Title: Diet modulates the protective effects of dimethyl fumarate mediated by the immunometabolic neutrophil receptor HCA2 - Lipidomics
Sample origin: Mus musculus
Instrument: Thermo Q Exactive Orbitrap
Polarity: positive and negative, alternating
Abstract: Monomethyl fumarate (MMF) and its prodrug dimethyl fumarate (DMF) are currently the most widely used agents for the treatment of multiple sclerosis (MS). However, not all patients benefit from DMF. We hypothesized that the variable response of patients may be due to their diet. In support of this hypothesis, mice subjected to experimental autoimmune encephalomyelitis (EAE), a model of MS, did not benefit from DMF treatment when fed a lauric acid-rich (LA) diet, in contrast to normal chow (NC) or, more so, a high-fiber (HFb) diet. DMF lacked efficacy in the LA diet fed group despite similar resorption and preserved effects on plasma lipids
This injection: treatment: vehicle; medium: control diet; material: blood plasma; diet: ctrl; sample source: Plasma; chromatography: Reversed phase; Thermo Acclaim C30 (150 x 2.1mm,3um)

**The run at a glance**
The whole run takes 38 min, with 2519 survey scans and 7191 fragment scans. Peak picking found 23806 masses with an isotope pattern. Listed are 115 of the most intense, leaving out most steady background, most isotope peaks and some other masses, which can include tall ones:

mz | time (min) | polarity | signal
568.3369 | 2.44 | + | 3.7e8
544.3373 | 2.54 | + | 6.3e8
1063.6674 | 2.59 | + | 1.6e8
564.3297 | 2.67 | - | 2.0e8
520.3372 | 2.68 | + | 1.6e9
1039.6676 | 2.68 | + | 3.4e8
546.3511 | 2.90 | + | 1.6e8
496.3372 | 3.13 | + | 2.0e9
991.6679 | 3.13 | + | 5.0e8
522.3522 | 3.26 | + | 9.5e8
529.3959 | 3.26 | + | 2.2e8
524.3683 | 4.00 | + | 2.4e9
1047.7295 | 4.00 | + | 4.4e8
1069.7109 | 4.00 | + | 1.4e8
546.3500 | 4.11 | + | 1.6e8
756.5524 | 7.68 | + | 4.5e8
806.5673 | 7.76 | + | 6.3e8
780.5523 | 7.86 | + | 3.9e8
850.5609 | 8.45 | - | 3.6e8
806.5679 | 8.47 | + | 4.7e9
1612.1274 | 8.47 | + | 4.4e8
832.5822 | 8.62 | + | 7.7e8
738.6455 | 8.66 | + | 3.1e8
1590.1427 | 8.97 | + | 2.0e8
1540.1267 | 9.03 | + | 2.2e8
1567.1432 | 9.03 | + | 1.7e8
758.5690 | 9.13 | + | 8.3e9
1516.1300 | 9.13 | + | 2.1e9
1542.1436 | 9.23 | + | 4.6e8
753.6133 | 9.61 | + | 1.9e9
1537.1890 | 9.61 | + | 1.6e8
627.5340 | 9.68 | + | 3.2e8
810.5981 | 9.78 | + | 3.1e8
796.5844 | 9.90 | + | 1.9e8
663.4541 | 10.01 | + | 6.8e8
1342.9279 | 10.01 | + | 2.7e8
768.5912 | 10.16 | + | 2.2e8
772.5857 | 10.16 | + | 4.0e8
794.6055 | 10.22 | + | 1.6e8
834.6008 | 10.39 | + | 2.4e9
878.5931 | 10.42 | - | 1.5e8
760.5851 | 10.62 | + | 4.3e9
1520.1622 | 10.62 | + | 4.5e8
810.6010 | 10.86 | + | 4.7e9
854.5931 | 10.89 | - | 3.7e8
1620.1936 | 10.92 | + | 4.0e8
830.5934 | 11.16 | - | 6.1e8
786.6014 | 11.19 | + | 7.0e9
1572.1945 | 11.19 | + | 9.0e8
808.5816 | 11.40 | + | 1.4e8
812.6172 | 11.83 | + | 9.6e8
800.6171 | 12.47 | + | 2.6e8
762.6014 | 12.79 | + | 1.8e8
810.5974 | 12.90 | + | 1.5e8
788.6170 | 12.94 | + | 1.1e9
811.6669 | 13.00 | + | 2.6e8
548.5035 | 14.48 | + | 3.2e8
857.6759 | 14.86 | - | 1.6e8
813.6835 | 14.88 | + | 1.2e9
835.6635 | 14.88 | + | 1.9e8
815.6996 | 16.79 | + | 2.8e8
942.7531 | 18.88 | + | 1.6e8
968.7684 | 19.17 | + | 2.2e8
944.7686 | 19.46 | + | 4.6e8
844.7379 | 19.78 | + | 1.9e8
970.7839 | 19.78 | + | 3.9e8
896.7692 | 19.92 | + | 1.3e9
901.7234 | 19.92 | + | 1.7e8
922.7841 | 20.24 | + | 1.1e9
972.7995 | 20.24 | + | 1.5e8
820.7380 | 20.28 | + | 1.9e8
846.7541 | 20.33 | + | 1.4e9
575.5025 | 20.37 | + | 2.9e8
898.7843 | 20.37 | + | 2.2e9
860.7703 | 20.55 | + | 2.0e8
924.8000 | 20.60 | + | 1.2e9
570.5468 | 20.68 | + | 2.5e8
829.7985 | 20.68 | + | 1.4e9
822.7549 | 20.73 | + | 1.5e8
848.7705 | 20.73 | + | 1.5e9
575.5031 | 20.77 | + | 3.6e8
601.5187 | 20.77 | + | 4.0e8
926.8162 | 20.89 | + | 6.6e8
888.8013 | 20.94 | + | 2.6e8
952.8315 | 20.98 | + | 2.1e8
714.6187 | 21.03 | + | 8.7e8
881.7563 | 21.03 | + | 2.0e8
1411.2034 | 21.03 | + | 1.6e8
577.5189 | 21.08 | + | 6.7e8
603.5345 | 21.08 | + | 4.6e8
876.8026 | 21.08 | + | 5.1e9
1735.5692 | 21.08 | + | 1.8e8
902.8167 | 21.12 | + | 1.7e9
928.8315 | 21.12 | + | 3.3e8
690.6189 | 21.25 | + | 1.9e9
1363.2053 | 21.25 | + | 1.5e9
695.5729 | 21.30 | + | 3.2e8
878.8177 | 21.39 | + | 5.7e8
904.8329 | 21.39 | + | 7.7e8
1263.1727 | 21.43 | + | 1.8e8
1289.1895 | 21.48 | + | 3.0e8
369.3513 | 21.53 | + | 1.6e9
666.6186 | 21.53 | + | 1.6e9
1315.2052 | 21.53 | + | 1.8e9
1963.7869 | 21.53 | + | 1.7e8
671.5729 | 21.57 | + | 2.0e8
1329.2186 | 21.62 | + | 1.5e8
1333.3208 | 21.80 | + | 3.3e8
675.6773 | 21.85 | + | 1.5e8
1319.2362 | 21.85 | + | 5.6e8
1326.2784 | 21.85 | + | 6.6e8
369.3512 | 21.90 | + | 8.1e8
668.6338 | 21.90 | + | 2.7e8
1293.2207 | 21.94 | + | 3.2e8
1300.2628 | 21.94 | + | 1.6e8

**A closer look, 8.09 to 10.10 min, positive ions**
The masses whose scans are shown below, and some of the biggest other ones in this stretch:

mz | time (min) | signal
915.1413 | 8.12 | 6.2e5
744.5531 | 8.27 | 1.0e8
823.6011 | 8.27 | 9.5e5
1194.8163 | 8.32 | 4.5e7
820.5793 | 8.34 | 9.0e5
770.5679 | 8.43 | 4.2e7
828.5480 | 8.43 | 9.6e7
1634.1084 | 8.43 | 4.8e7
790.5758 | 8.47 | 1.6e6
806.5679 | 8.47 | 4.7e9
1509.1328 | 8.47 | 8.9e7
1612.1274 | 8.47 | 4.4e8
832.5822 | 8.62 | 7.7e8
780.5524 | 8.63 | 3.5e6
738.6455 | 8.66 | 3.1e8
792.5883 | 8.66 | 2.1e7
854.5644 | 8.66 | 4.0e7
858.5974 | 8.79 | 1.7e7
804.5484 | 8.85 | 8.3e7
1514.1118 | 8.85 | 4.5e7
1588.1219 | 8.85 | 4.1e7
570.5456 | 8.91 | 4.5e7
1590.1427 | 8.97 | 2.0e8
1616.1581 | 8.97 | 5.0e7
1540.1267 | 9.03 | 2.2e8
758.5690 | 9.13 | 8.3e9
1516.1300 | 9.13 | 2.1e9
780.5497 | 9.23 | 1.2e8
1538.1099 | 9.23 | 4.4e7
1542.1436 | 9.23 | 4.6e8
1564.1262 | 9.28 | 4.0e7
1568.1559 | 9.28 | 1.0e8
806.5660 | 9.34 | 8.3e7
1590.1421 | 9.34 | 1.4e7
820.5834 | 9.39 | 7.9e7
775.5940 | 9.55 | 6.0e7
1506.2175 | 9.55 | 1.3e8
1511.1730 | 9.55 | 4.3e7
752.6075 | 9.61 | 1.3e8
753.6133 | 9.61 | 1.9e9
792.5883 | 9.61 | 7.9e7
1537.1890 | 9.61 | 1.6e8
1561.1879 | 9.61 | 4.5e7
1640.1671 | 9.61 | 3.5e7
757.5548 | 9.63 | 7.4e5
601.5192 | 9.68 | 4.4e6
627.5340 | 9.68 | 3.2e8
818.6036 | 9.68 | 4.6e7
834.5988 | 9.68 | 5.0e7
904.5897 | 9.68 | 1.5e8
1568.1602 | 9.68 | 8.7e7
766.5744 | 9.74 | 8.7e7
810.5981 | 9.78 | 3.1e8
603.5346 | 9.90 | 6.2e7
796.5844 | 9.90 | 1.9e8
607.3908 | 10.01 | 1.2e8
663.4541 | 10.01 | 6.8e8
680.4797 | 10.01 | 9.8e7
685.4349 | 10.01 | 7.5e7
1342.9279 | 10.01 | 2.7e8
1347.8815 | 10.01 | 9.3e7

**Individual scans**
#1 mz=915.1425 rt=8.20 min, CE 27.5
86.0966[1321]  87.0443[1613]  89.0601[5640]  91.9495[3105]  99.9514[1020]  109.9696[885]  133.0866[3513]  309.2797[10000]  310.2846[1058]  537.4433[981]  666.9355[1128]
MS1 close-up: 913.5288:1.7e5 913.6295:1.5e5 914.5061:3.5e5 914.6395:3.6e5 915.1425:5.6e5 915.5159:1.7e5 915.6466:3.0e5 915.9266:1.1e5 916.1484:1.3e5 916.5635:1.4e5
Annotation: Low-mass fragments fit 89.0601 C4H9O2+, 87.0443 C4H7O2+, 86.0966 C5H12N+. Commonly read as 89.0601 (polyethylene glycol unit), though other structures fit. No formula scored well. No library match.

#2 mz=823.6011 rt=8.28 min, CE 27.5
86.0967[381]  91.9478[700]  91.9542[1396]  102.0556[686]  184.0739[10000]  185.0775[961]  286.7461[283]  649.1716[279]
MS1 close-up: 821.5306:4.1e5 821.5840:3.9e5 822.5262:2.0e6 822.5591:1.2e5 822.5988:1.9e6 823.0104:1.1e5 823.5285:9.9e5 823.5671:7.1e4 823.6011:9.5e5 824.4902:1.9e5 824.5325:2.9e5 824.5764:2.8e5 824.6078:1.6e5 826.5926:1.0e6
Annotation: Ion formula C47H85NO8P+; adduct and structure open. Class: Glycerophospholipids. What was isolated is the M+1 isotope of that ion. The spectrum may be mixed.

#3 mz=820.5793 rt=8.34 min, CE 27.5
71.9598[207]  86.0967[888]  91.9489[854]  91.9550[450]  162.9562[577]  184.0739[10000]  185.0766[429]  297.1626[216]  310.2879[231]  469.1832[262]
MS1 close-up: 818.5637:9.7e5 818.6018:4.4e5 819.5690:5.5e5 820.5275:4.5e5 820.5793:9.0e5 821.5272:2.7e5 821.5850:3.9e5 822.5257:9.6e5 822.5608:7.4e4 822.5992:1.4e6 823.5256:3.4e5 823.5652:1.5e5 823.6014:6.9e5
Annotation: Best ion formula, uncertain: C47H83NO8P+.
Peak formulas, by exact mass:
- 86.0967 C5H12N+
- 184.0739 C5H15NO4P+

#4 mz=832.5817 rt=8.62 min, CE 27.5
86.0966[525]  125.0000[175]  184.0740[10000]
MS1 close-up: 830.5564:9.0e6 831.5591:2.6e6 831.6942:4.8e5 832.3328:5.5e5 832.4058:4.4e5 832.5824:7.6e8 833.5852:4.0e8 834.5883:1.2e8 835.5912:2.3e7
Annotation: C48H83NO8P+; most likely C48H82NO8P as [M+H]+. No structure assigned. Class: Glycerophospholipids.
Peak formulas, by exact mass:
- 86.0966 C5H12N+
- 184.0740 C5H15NO4P+

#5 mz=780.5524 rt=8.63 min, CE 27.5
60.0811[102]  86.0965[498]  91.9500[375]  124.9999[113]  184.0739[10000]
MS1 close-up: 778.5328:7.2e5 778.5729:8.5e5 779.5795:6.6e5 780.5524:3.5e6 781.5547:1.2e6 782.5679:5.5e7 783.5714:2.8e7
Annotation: Fragments are those of a phosphatidylcholine. Mass fits PC 36:5, C44H78NO8P, as [M+H]+.
Peak formulas, by exact mass:
- 86.0965 C5H12N+
- 184.0739 C5H15NO4P+

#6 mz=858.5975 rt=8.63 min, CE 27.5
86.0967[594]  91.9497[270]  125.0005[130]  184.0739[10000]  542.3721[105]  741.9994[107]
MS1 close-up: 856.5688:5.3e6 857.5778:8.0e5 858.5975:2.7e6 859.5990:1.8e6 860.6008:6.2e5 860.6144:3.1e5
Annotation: phosphatidylcholine; PC 42:8; C50H84NO8P; [M+H]+.
Peak formulas, by exact mass:
- 86.0967 C5H12N+
- 184.0739 C5H15NO4P+

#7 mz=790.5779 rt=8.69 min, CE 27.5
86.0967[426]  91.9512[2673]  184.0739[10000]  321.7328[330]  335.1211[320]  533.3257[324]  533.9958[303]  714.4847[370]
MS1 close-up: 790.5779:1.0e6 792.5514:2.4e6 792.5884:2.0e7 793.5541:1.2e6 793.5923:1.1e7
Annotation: ether phosphatidylcholine; PC O-38:7; C46H80NO7P; [M+H]+.
Peak formulas, by exact mass:
- 86.0967 C5H12N+
- 184.0739 C5H15NO4P+

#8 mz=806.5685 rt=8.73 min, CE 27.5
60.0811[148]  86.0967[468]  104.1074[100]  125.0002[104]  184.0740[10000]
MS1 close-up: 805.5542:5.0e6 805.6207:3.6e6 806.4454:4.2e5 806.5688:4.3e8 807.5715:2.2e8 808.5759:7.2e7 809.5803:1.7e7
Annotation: phosphatidylcholine; PC 38:6; C46H80NO8P; [M+H]+.
Peak formulas, by exact mass:
- 86.0967 C5H12N+
- 184.0740 C5H15NO4P+

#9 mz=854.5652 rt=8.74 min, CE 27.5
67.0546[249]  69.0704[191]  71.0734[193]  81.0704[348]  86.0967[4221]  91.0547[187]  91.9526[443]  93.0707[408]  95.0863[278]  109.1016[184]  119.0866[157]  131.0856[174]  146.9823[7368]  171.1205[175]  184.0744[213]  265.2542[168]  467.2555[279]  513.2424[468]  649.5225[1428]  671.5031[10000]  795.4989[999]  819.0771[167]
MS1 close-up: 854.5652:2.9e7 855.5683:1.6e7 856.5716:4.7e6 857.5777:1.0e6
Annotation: Comes out with scan 4, and together they fit one molecule, C48H82NO8P, as [M+H]+ there and [M+Na]+ here. So this ion is probably C48H82NNaO8P+.
Peak formulas, by exact mass:
- 86.0967 C5H12N+
- 93.0707 C7H9+
- 146.9823 C2H5NaO4P+
- 513.2424 C27H39NaO6P+
- 795.4989 C45H73NaO8P+

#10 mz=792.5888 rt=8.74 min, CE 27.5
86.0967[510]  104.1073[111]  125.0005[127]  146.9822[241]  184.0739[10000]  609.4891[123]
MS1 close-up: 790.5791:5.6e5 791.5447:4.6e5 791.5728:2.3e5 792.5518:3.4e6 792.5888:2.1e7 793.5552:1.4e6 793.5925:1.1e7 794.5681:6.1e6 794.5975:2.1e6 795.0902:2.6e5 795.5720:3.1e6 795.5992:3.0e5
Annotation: Lipid PC O-38:6 (C46H82NO7P, [M+H]+); chains and positions are not fixed.
Peak formulas, by exact mass:
- 86.0967 C5H12N+
- 184.0739 C5H15NO4P+

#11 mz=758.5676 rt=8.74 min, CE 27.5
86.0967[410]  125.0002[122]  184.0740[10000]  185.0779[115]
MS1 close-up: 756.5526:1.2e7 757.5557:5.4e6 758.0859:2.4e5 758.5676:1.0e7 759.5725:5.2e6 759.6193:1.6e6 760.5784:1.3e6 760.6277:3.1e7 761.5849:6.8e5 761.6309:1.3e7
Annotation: Lipid PC 34:2 (C42H80NO8P, [M+H]+); chains and positions are not fixed.
Peak formulas, by exact mass:
- 86.0967 C5H12N+
- 184.0740 C5H15NO4P+

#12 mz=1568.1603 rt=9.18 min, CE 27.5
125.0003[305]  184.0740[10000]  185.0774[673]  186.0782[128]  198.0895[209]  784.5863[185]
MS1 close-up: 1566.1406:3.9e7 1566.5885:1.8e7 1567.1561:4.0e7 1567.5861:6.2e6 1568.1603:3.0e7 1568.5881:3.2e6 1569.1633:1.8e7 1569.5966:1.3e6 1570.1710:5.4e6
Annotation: Lipid PC 36:3 (C44H82NO8P, [2M+H]+); chains and positions are not fixed. This ion alone may not settle the call.
Peak formulas, by exact mass:
- 184.0740 C5H15NO4P+

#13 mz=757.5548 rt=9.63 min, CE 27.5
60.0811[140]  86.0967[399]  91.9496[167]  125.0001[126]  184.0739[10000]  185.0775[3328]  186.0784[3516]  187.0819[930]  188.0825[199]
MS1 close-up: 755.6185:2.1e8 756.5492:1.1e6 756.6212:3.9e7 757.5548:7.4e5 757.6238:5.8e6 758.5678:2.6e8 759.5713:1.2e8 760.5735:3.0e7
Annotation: Probably PC 34:3, C42H78NO8P, as [M+H]+. What was isolated is the M+1 isotope of that ion. The spectrum may be mixed.

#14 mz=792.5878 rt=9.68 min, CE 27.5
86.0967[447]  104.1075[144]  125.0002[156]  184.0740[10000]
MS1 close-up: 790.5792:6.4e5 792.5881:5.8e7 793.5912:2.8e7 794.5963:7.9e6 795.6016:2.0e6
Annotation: Probably PC O-38:6, C46H82NO7P, as [M+H]+.
Peak formulas, by exact mass:
- 86.0967 C5H12N+
- 184.0740 C5H15NO4P+

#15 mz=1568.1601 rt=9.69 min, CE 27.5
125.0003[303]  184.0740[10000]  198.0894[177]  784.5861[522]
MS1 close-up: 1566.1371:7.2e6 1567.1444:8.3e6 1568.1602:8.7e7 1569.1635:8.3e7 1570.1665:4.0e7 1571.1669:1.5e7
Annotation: Probably PC 36:3, C44H82NO8P, as [2M+H]+. This ion alone may not settle the call.
Peak formulas, by exact mass:
- 184.0740 C5H15NO4P+

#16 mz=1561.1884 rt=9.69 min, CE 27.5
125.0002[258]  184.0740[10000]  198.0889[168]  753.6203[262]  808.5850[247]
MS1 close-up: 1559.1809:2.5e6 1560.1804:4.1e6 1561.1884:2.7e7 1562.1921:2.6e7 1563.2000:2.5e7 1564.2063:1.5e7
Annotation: Best ion formula, uncertain: C86H168N3O16P2+.
Peak formulas, by exact mass:
- 184.0740 C5H15NO4P+

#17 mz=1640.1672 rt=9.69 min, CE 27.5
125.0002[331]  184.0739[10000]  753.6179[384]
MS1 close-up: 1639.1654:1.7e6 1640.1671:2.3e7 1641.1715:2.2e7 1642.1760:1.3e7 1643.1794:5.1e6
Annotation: Best ion formula, uncertain: C94H165N2O16P2+.
Peak formulas, by exact mass:
- 184.0739 C5H15NO4P+

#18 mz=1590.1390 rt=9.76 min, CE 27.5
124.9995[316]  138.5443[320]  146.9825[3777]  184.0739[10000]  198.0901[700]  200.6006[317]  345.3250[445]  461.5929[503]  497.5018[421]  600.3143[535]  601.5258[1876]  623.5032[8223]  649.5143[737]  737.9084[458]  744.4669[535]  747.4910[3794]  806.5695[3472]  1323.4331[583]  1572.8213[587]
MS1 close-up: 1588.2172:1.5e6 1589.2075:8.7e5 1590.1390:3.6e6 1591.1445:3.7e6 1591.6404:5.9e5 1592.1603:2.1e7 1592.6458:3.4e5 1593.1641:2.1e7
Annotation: This mass peaks at the same time as that of scan 12, and together they fit one molecule, C44H82NO8P, as [2M+H]+ there and [2M+Na]+ here. So this ion is probably C88H164N2NaO16P2+.

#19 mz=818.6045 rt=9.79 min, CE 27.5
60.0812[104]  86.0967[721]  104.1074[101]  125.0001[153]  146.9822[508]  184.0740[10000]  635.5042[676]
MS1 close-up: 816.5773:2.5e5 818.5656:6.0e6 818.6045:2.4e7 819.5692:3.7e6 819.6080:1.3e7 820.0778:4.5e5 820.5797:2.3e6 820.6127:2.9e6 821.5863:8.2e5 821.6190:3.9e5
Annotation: C48H85NO7P+; most likely C48H84NO7P as [M+H]+. No structure assigned. Class: Glycerophospholipids.
Peak formulas, by exact mass:
- 86.0967 C5H12N+
- 184.0740 C5H15NO4P+

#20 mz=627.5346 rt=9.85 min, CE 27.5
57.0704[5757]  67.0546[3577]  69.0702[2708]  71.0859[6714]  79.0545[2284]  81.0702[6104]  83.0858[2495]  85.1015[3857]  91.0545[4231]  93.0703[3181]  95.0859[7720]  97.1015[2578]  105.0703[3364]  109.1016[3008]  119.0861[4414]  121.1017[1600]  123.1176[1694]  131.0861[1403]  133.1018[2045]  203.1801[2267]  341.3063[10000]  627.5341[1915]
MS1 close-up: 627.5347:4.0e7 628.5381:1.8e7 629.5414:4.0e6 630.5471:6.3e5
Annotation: Best ion formula, uncertain: C41H71O4+.
Peak formulas, by exact mass:
- 57.0704 C4H9+
- 67.0546 C5H7+
- 69.0702 C5H9+
- 71.0859 C5H11+
- 79.0545 C6H7+
- 81.0702 C6H9+
- 83.0858 C6H11+
- 85.1015 C6H13+
- 91.0545 C7H7+
- 93.0703 C7H9+
- 95.0859 C7H11+
- 97.1015 C7H13+
- 105.0703 C8H9+
- 109.1016 C8H13+
- 119.0861 C9H11+
- 121.1017 C9H13+
- 123.1176 C9H15+
- 131.0861 C10H11+
- 133.1018 C10H13+
- 203.1801 C15H23+
- 341.3063 C21H41O3+
- 627.5341 precursor

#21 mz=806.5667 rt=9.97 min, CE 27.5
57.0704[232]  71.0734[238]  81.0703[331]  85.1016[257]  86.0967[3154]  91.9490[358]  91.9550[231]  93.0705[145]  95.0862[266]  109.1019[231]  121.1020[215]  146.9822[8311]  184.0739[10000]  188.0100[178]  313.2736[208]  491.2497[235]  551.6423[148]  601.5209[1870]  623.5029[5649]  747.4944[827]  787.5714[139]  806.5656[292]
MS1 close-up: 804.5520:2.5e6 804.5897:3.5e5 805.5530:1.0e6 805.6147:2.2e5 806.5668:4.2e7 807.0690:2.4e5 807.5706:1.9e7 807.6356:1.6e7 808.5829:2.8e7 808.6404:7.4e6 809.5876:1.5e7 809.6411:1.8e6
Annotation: This mass peaks at the same time as that of scan 12, and together they fit one molecule, C44H82NO8P, as [2M+H]+ there and [M+Na]+ here. That would make the ion C44H82NNaO8P+.
Peak formulas, by exact mass:
- 86.0967 C5H12N+
- 146.9822 C2H5NaO4P+
- 747.4944 C41H73NaO8P+
- 806.5656 precursor

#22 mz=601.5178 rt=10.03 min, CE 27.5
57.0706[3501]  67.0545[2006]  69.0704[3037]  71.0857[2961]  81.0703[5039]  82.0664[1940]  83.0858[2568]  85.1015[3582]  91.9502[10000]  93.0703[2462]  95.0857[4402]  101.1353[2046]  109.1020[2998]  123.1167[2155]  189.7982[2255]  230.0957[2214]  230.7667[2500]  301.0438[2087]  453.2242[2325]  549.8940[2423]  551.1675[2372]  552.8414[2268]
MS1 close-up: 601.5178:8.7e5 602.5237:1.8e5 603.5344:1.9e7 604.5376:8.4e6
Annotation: Ion formula C39H69O4+; adduct and structure open. Class: Glycerolipids. This scan alone may not settle the call.
Peak formulas, by exact mass:
- 57.0706 C4H9+
- 67.0545 C5H7+
- 69.0704 C5H9+
- 71.0857 C5H11+
- 81.0703 C6H9+
- 83.0858 C6H11+
- 85.1015 C6H13+
- 93.0703 C7H9+
- 95.0857 C7H11+
- 109.1020 C8H13+
- 123.1167 C9H15+

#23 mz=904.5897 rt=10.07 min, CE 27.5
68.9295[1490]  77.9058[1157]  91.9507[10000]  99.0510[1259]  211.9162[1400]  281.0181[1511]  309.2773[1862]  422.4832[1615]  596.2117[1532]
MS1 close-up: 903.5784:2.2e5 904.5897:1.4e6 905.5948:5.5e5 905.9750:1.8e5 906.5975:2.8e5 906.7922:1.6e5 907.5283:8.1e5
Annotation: Best ion formula, uncertain: C47H87NO13P+. This ion alone may not settle the call. Some main peaks are unassigned, so the spectrum may be mixed.

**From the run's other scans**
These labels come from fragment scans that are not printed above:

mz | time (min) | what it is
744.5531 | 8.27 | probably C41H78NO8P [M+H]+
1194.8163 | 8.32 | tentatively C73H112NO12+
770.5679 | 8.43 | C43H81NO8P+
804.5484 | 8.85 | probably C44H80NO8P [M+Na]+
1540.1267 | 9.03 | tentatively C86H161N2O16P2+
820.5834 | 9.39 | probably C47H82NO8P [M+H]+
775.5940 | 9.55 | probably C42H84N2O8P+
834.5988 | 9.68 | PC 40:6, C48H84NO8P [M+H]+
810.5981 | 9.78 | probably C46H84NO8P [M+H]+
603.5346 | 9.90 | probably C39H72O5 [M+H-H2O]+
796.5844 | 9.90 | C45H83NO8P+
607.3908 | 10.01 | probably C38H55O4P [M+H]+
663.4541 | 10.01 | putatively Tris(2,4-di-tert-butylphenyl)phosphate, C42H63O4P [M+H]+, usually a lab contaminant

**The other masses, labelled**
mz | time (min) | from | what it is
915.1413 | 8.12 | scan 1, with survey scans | probably an isotope peak of 914.6370
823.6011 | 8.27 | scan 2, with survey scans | probably an isotope peak of 822.5993
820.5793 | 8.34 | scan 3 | tentatively C47H83NO8P+
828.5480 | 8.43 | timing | probably [M+Na]+ of the molecule that gives 806.5679 (PC 38:6)
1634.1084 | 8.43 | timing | probably [2M+Na]+ of the molecule that gives 806.5679 (PC 38:6)
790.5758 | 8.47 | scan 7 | PC O-38:7, C46H80NO7P [M+H]+
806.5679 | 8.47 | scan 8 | PC 38:6, C46H80NO8P [M+H]+
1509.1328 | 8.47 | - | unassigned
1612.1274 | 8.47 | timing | probably [2M+H]+ of the molecule that gives 806.5679 (PC 38:6)
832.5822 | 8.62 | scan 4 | probably C48H82NO8P [M+H]+
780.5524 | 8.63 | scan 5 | PC 36:5, C44H78NO8P [M+H]+
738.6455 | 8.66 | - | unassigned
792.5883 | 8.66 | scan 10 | PC O-38:6, C46H82NO7P [M+H]+
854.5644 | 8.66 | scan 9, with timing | probably [M+Na]+ of the molecule that gives 832.5822 (C48H82NO8P)
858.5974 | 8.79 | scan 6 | PC 42:8, C50H84NO8P [M+H]+
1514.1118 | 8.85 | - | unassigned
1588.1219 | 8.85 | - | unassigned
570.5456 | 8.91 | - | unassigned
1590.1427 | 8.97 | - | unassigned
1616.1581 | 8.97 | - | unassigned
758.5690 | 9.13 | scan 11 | PC 34:2, C42H80NO8P [M+H]+
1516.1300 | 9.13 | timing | probably [2M+H]+ of the molecule that gives 758.5690 (PC 34:2)
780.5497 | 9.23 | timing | probably [M+Na]+ of the molecule that gives 758.5690 (PC 34:2)
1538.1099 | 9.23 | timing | probably [2M+Na]+ of the molecule that gives 758.5690 (PC 34:2)
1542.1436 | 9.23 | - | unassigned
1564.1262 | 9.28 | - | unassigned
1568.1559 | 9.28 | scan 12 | likely PC 36:3, C44H82NO8P [2M+H]+
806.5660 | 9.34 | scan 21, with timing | probably [M+Na]+ of the molecule that gives 1568.1559 (likely PC 36:3)
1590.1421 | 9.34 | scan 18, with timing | probably [2M+Na]+ of the molecule that gives 1568.1559 (likely PC 36:3)
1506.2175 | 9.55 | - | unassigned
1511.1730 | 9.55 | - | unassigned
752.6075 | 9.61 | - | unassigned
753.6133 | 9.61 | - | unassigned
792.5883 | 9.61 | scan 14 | likely PC O-38:6, C46H82NO7P [M+H]+
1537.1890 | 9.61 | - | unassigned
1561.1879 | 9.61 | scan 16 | tentatively C86H168N3O16P2+
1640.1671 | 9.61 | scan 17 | tentatively C94H165N2O16P2+
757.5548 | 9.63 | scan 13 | perhaps an isotope peak of C42H79NO8P+
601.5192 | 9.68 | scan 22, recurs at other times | probably C39H69O4+ (perhaps background, or a peak's tail)
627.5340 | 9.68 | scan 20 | tentatively C41H71O4+
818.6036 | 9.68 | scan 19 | probably C48H84NO7P [M+H]+
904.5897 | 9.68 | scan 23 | tentatively C47H87NO13P+ (the spectrum may be mixed)
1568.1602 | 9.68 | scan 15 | likely PC 36:3, C44H82NO8P [2M+H]+
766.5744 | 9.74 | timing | probably [M+H-H2O]+ of the molecule that gives 1568.1602 (likely PC 36:3)
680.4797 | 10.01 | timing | probably [M+NH4]+ of the molecule that gives 663.4541 (putatively Tris(2,4-di-tert-butylphenyl)phosphate), usually a lab contaminant
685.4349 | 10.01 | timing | probably [M+Na]+ of the molecule that gives 663.4541 (putatively Tris(2,4-di-tert-butylphenyl)phosphate), usually a lab contaminant
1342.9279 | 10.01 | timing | probably [2M+NH4]+ of the molecule that gives 663.4541 (putatively Tris(2,4-di-tert-butylphenyl)phosphate), usually a lab contaminant
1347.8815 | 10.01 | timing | probably [2M+Na]+ of the molecule that gives 663.4541 (putatively Tris(2,4-di-tert-butylphenyl)phosphate), usually a lab contaminant

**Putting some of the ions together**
- At 8.47 min, 4 masses probably come from one molecule, PC 38:6 (C46H80NO8P): 806.5679 [M+H]+, 828.5480 [M+Na]+, 1612.1274 [2M+H]+ and 1634.1084 [2M+Na]+.
- At 8.62 min, 2 masses probably come from one molecule, C48H82NO8P: 832.5822 [M+H]+ and 854.5644 [M+Na]+.
- At 9.13 min, 4 masses probably come from one molecule, PC 34:2 (C42H80NO8P): 758.5690 [M+H]+, 780.5497 [M+Na]+, 1516.1300 [2M+H]+ and 1538.1099 [2M+Na]+.
- At 9.28 min, 3 masses probably come from one molecule, likely PC 36:3 (C44H82NO8P): 1568.1559 [2M+H]+, 806.5660 [M+Na]+ and 1590.1421 [2M+Na]+.
- At 9.68 min, 2 masses probably come from one molecule, likely PC 36:3 (C44H82NO8P): 1568.1602 [2M+H]+ and 766.5744 [M+H-H2O]+.
- At 10.01 min, 5 masses probably come from one molecule, putatively Tris(2,4-di-tert-butylphenyl)phosphate (C42H63O4P), usually a lab contaminant: 663.4541 [M+H]+, 685.4349 [M+Na]+, 680.4797 [M+NH4]+, 1347.8815 [2M+Na]+ and 1342.9279 [2M+NH4]+.